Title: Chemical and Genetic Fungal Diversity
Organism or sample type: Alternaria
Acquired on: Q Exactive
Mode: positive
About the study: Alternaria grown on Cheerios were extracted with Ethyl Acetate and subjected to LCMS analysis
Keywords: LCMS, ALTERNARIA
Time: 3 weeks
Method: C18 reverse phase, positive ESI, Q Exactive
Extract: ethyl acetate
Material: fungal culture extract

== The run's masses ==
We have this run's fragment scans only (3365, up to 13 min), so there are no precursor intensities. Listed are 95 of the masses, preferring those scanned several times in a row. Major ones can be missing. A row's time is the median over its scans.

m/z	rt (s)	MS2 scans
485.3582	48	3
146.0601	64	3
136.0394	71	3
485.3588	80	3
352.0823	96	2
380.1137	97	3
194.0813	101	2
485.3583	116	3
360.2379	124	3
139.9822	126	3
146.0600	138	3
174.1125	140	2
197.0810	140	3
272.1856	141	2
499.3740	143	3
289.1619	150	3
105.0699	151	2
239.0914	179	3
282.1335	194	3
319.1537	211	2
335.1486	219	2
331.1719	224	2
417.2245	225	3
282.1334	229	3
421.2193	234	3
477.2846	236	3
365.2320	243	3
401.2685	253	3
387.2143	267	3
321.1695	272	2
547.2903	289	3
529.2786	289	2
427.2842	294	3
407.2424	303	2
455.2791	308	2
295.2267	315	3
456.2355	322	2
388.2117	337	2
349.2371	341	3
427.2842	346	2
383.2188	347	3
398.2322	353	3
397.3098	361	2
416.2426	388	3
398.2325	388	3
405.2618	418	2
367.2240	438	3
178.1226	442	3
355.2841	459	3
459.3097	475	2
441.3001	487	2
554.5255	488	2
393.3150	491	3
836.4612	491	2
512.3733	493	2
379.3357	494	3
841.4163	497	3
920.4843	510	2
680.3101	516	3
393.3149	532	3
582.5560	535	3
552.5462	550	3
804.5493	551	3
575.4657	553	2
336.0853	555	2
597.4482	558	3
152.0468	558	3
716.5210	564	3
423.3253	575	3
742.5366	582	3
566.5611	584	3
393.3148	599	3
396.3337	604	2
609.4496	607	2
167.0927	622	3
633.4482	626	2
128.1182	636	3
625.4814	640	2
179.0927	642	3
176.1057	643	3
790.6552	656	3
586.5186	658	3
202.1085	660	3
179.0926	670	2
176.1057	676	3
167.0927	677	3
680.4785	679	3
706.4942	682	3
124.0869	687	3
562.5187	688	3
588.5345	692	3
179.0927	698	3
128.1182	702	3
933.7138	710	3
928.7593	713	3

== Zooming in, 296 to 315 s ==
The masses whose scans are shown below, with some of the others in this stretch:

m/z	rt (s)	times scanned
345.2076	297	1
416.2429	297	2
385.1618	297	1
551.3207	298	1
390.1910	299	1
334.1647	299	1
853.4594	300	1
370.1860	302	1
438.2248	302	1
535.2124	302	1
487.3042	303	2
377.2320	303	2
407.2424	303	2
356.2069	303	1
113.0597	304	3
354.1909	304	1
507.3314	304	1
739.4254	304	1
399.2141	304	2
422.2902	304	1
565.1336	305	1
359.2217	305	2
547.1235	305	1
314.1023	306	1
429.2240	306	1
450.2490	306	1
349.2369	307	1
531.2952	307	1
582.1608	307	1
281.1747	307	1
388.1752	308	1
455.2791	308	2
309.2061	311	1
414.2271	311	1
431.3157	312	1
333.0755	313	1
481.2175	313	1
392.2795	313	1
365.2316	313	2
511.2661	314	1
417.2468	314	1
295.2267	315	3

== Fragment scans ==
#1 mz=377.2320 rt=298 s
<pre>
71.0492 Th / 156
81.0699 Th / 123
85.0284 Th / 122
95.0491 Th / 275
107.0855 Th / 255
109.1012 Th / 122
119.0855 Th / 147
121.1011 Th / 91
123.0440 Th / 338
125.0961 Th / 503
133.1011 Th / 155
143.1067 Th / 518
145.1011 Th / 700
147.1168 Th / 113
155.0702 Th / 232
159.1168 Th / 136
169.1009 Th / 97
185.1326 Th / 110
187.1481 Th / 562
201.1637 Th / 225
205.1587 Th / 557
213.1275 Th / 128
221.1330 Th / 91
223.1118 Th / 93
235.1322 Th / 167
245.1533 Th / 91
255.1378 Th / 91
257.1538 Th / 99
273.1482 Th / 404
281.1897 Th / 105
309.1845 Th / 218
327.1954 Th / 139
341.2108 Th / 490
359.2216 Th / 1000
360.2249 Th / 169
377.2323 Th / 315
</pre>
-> Composition C22H33O5+; not identified further. Likely class: Prenol lipids.

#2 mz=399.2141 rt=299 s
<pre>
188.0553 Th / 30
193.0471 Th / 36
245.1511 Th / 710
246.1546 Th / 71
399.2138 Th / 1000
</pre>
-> Likely formula C22H32O5 ([M+Na]+, ion C22H32NaO5+).

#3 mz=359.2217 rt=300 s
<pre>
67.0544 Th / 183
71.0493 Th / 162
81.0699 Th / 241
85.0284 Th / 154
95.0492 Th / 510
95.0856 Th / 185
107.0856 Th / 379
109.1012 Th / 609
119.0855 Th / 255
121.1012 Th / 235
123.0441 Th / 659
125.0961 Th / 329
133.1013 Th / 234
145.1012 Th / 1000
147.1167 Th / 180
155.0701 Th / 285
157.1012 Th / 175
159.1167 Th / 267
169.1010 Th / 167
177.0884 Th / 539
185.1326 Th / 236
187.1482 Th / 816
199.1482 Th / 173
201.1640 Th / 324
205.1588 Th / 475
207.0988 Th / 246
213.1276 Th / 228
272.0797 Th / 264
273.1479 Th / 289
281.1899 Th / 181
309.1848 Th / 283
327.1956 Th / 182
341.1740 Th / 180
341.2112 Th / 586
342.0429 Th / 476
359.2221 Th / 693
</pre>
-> Composition C22H31O4+; not identified further.

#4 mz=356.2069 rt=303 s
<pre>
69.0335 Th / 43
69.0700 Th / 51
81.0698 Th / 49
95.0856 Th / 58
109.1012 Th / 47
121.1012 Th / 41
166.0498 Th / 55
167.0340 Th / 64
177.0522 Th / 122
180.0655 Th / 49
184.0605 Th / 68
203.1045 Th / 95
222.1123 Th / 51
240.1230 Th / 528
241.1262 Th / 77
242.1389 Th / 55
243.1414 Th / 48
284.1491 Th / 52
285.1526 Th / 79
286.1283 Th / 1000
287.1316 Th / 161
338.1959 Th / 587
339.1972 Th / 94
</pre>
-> Tentative composition C18H30NO6+.

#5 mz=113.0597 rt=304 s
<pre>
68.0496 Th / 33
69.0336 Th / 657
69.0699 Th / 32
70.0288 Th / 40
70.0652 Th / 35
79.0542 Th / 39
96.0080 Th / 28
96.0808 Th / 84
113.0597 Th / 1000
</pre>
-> Tentatively (Hydroxyethyl)methacrylate, C=C(C)C(=O)OCCO (C6H10O3, [M+H-H2O]+).
Candidates for C6H10O3 [M+H-H2O]+, with the chance of each:
(Hydroxyethyl)methacrylate, C=C(C)C(=O)OCCO, p=0.67
not listed, p=0.33

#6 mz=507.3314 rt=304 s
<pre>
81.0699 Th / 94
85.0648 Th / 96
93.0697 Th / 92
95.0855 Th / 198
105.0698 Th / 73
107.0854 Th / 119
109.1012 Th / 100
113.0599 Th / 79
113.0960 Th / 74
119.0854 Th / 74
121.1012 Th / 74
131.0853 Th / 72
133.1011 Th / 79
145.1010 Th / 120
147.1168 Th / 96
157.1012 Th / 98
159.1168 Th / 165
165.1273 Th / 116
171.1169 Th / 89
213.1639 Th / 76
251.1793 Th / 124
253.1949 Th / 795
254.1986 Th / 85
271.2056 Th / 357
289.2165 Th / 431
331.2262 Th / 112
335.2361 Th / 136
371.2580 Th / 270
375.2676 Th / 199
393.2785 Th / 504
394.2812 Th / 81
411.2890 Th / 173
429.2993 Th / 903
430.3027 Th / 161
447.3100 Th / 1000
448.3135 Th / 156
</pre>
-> Composition C29H47O7+; not identified further.

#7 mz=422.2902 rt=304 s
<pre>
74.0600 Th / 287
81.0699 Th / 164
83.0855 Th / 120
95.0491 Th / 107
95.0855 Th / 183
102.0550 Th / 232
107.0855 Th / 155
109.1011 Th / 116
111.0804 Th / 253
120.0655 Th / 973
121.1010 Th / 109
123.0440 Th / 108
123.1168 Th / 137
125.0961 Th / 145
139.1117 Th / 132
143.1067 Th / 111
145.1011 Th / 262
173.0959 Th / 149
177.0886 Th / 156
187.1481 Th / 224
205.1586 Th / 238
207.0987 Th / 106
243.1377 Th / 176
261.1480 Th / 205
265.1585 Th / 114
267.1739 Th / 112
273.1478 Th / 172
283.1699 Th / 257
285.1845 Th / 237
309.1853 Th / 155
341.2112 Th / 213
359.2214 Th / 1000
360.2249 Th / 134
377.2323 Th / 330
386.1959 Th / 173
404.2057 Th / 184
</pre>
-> Composition C24H40NO5+; not identified further.

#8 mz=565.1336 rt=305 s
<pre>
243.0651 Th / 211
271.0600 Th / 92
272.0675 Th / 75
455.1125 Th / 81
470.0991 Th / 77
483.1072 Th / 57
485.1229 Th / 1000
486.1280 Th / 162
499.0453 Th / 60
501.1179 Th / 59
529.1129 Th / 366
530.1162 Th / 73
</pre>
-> Likely formula C29H24O12 ([M+H]+, ion C29H25O12+).
Candidates for C29H24O12 [M+H]+, with the chance of each:
COc1cc(O)c(C(=O)O)c(-c2c(C)cc(O)c(O)c2-c2c(O)c(O)cc(C)c2-c2cc(O)cc(O)c2C(=O)O)c1 (in silico), p=0.13
not listed, p=0.87

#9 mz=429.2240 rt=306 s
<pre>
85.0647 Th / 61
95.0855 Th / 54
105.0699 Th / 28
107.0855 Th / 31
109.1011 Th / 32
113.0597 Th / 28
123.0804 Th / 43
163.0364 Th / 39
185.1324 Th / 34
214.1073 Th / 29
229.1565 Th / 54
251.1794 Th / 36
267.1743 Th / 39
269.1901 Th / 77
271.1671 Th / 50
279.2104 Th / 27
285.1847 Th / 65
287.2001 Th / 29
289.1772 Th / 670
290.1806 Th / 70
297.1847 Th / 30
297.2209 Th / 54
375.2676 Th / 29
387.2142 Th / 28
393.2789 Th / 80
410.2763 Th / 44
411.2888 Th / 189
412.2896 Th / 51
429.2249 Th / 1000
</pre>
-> Likely formula C23H34O6 ([M+Na]+, ion C23H34NaO6+).

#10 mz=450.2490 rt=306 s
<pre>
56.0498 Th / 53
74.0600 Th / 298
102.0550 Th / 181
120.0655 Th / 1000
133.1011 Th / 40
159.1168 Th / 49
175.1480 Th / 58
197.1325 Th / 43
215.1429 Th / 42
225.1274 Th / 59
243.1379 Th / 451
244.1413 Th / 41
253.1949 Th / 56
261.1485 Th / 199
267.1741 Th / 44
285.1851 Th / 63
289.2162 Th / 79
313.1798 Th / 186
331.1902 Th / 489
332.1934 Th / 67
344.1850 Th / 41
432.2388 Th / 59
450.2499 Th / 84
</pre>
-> Likely formula C24H35NO7 ([M+H]+, ion C24H36NO7+).

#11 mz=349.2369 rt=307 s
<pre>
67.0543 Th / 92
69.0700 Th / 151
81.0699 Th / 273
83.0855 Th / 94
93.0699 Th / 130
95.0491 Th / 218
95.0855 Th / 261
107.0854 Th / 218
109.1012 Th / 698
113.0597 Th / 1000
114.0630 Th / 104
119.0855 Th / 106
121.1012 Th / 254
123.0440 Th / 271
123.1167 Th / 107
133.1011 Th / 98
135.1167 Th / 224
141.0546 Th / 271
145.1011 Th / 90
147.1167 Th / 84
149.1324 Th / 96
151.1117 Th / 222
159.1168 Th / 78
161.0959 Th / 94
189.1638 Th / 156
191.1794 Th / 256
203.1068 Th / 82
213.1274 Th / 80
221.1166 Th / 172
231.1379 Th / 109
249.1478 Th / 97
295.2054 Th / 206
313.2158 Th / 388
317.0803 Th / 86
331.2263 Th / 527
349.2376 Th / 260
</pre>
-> Composition C21H33O4+; not identified further. Likely class: Prenol lipids.

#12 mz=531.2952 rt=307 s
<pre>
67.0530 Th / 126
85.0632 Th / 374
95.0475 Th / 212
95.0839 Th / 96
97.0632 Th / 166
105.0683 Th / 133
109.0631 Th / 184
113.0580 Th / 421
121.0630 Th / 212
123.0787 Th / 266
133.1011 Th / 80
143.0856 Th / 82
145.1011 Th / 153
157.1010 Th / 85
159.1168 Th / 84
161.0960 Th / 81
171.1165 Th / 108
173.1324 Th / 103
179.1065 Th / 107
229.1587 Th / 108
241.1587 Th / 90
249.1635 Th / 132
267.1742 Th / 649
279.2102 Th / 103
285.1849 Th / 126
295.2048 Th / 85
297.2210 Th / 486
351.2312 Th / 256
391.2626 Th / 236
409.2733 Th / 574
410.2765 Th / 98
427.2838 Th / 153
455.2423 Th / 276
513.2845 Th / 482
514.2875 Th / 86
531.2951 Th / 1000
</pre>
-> Composition C30H43O8+; not identified further.

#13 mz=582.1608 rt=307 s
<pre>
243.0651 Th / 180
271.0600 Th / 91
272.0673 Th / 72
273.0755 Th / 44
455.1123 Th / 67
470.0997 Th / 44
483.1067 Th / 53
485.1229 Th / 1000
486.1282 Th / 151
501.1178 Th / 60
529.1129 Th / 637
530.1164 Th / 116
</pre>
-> Appears at about the same time as scan 8, and the two masses fit one molecule, C29H24O12, as [M+H]+ there and [M+NH4]+ here. The ion is then C29H28NO12+.

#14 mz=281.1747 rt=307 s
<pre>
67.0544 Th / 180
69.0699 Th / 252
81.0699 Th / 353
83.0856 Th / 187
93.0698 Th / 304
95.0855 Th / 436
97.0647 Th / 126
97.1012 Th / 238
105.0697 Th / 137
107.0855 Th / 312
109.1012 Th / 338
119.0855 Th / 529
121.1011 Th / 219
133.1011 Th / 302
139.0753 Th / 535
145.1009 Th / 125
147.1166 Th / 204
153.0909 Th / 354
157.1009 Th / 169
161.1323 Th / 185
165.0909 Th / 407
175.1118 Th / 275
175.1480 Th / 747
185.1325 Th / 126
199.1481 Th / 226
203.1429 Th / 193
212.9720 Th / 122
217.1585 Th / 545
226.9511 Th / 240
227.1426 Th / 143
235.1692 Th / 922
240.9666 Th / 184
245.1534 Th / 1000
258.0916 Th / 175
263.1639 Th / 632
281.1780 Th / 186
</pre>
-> Likely formula C16H24O4 ([M+H]+, ion C16H25O4+).
Candidates for C16H24O4 [M+H]+, with the chance of each:
CC1CCCC=CC2CC(O)CC2C(O)C=CC(=O)O1, p=0.24
CC12CCC3C(C)(C(=O)O)CCCC3(C)C1CC(=O)O2, p=0.03
not listed, p=0.73

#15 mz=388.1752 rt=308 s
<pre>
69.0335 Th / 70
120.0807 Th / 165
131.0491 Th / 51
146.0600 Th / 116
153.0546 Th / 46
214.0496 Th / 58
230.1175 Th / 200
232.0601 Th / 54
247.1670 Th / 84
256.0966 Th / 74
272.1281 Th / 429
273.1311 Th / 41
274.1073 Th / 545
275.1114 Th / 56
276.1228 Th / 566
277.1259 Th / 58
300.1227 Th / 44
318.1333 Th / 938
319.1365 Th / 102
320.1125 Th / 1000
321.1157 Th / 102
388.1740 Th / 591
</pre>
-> Composition C21H26NO6+; not identified further.

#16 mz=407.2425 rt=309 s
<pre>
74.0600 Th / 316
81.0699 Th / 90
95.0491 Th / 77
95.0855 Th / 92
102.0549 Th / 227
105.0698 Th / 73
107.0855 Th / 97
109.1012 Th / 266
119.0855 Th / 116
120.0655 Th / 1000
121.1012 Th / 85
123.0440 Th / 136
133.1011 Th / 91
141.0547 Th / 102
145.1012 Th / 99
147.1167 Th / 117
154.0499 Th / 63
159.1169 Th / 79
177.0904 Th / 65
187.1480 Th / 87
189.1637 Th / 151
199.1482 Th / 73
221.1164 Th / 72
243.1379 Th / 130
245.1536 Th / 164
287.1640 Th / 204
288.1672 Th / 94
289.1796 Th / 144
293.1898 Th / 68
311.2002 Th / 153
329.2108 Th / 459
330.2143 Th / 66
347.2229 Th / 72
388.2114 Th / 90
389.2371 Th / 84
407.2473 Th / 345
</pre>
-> Appears at about the same time as scan 9, and the two masses fit one molecule, C23H34O6, as [M+Na]+ there and [M+H]+ here. So this ion is probably C23H35O6+.

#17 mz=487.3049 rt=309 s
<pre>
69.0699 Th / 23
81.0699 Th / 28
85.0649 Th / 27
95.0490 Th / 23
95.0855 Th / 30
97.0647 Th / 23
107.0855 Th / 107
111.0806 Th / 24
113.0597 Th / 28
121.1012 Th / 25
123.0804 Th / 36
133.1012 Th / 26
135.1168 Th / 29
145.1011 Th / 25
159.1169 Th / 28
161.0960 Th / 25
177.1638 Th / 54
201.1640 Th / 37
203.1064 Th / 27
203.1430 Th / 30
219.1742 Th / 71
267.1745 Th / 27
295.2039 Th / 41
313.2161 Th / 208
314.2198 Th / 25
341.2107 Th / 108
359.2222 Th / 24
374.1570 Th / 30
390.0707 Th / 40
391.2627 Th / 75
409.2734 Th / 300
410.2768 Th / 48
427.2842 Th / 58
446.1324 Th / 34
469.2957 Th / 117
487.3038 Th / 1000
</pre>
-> Precursor loses C2H4O2 to 427.2842. Composition C29H43O6+; not identified further. A better scan would help confirm this.

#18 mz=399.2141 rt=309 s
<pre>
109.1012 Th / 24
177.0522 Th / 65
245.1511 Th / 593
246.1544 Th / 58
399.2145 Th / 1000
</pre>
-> Likely formula C22H32O5 ([M+Na]+, ion C22H32NaO5+).

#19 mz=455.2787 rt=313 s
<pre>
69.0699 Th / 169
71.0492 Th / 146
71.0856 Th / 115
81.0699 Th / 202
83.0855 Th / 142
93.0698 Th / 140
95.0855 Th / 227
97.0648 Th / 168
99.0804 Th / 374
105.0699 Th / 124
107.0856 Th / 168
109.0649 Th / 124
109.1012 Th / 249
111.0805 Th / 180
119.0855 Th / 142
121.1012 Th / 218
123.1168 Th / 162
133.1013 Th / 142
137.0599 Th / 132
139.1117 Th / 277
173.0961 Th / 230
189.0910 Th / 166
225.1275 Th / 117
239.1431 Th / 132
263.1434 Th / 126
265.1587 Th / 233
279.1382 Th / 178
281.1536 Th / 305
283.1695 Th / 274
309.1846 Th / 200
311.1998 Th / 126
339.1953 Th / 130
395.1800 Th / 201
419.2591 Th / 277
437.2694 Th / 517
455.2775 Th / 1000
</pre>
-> Composition C28H39O5+; not identified further.

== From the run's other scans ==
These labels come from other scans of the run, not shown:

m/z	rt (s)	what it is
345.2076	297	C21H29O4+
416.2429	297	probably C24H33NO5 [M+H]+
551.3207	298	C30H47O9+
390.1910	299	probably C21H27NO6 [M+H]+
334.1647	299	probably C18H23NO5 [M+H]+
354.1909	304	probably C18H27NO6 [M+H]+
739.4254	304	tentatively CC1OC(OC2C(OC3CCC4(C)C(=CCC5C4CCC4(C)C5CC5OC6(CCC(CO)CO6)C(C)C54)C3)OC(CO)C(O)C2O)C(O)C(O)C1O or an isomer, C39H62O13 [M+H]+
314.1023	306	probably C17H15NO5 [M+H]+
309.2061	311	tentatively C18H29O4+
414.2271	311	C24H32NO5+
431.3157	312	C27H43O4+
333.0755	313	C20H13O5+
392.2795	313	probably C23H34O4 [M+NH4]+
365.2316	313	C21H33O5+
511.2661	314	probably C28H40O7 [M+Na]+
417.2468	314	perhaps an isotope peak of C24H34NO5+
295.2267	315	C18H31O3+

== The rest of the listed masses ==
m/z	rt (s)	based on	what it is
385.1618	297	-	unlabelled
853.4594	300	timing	probably [2M+Na]+ of the molecule that gives 416.2429 (C24H33NO5)
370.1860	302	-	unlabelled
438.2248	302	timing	probably [M+Na]+ of the molecule that gives 416.2429 (C24H33NO5)
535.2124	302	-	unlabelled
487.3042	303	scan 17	probably C29H43O6+
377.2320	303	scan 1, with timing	probably [M+H]+ of the molecule that gives 399.2141 (C22H32O5)
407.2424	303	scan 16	probably C23H34O6 [M+H]+
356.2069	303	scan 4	tentatively C18H30NO6+
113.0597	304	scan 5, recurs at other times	tentatively (Hydroxyethyl)methacrylate, C6H10O3 [M+H-H2O]+, usually a lab contaminant (perhaps background, or a peak's tail)
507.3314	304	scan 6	C29H47O7+
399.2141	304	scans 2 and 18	probably C22H32O5 [M+Na]+
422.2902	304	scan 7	C24H40NO5+
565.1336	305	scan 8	probably C29H24O12 [M+H]+
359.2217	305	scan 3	C22H31O4+
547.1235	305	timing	probably [M+H-H2O]+ of the molecule that gives 565.1336 (C29H24O12)
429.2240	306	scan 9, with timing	probably [M+Na]+ of the molecule that gives 407.2424 (C23H34O6)
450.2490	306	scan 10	probably C24H35NO7 [M+H]+
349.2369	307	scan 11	C21H33O4+
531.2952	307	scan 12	C30H43O8+
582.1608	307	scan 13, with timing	probably [M+NH4]+ of the molecule that gives 565.1336 (C29H24O12)
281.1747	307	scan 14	probably C16H24O4 [M+H]+
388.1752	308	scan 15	C21H26NO6+
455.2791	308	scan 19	C28H39O5+
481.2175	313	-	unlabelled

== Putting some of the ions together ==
- At 297 s, 3 masses probably come from one molecule, C24H33NO5: 416.2429 [M+H]+, 438.2248 [M+Na]+ and 853.4594 [2M+Na]+.
- At 303 s, 2 masses probably come from one molecule, C23H34O6: 407.2424 [M+H]+ and 429.2240 [M+Na]+.
- At 304 s, 2 masses probably come from one molecule, C22H32O5: 399.2141 [M+Na]+ and 377.2320 [M+H]+.
- At 305 s, 3 masses probably come from one molecule, C29H24O12: 565.1336 [M+H]+, 582.1608 [M+NH4]+ and 547.1235 [M+H-H2O]+.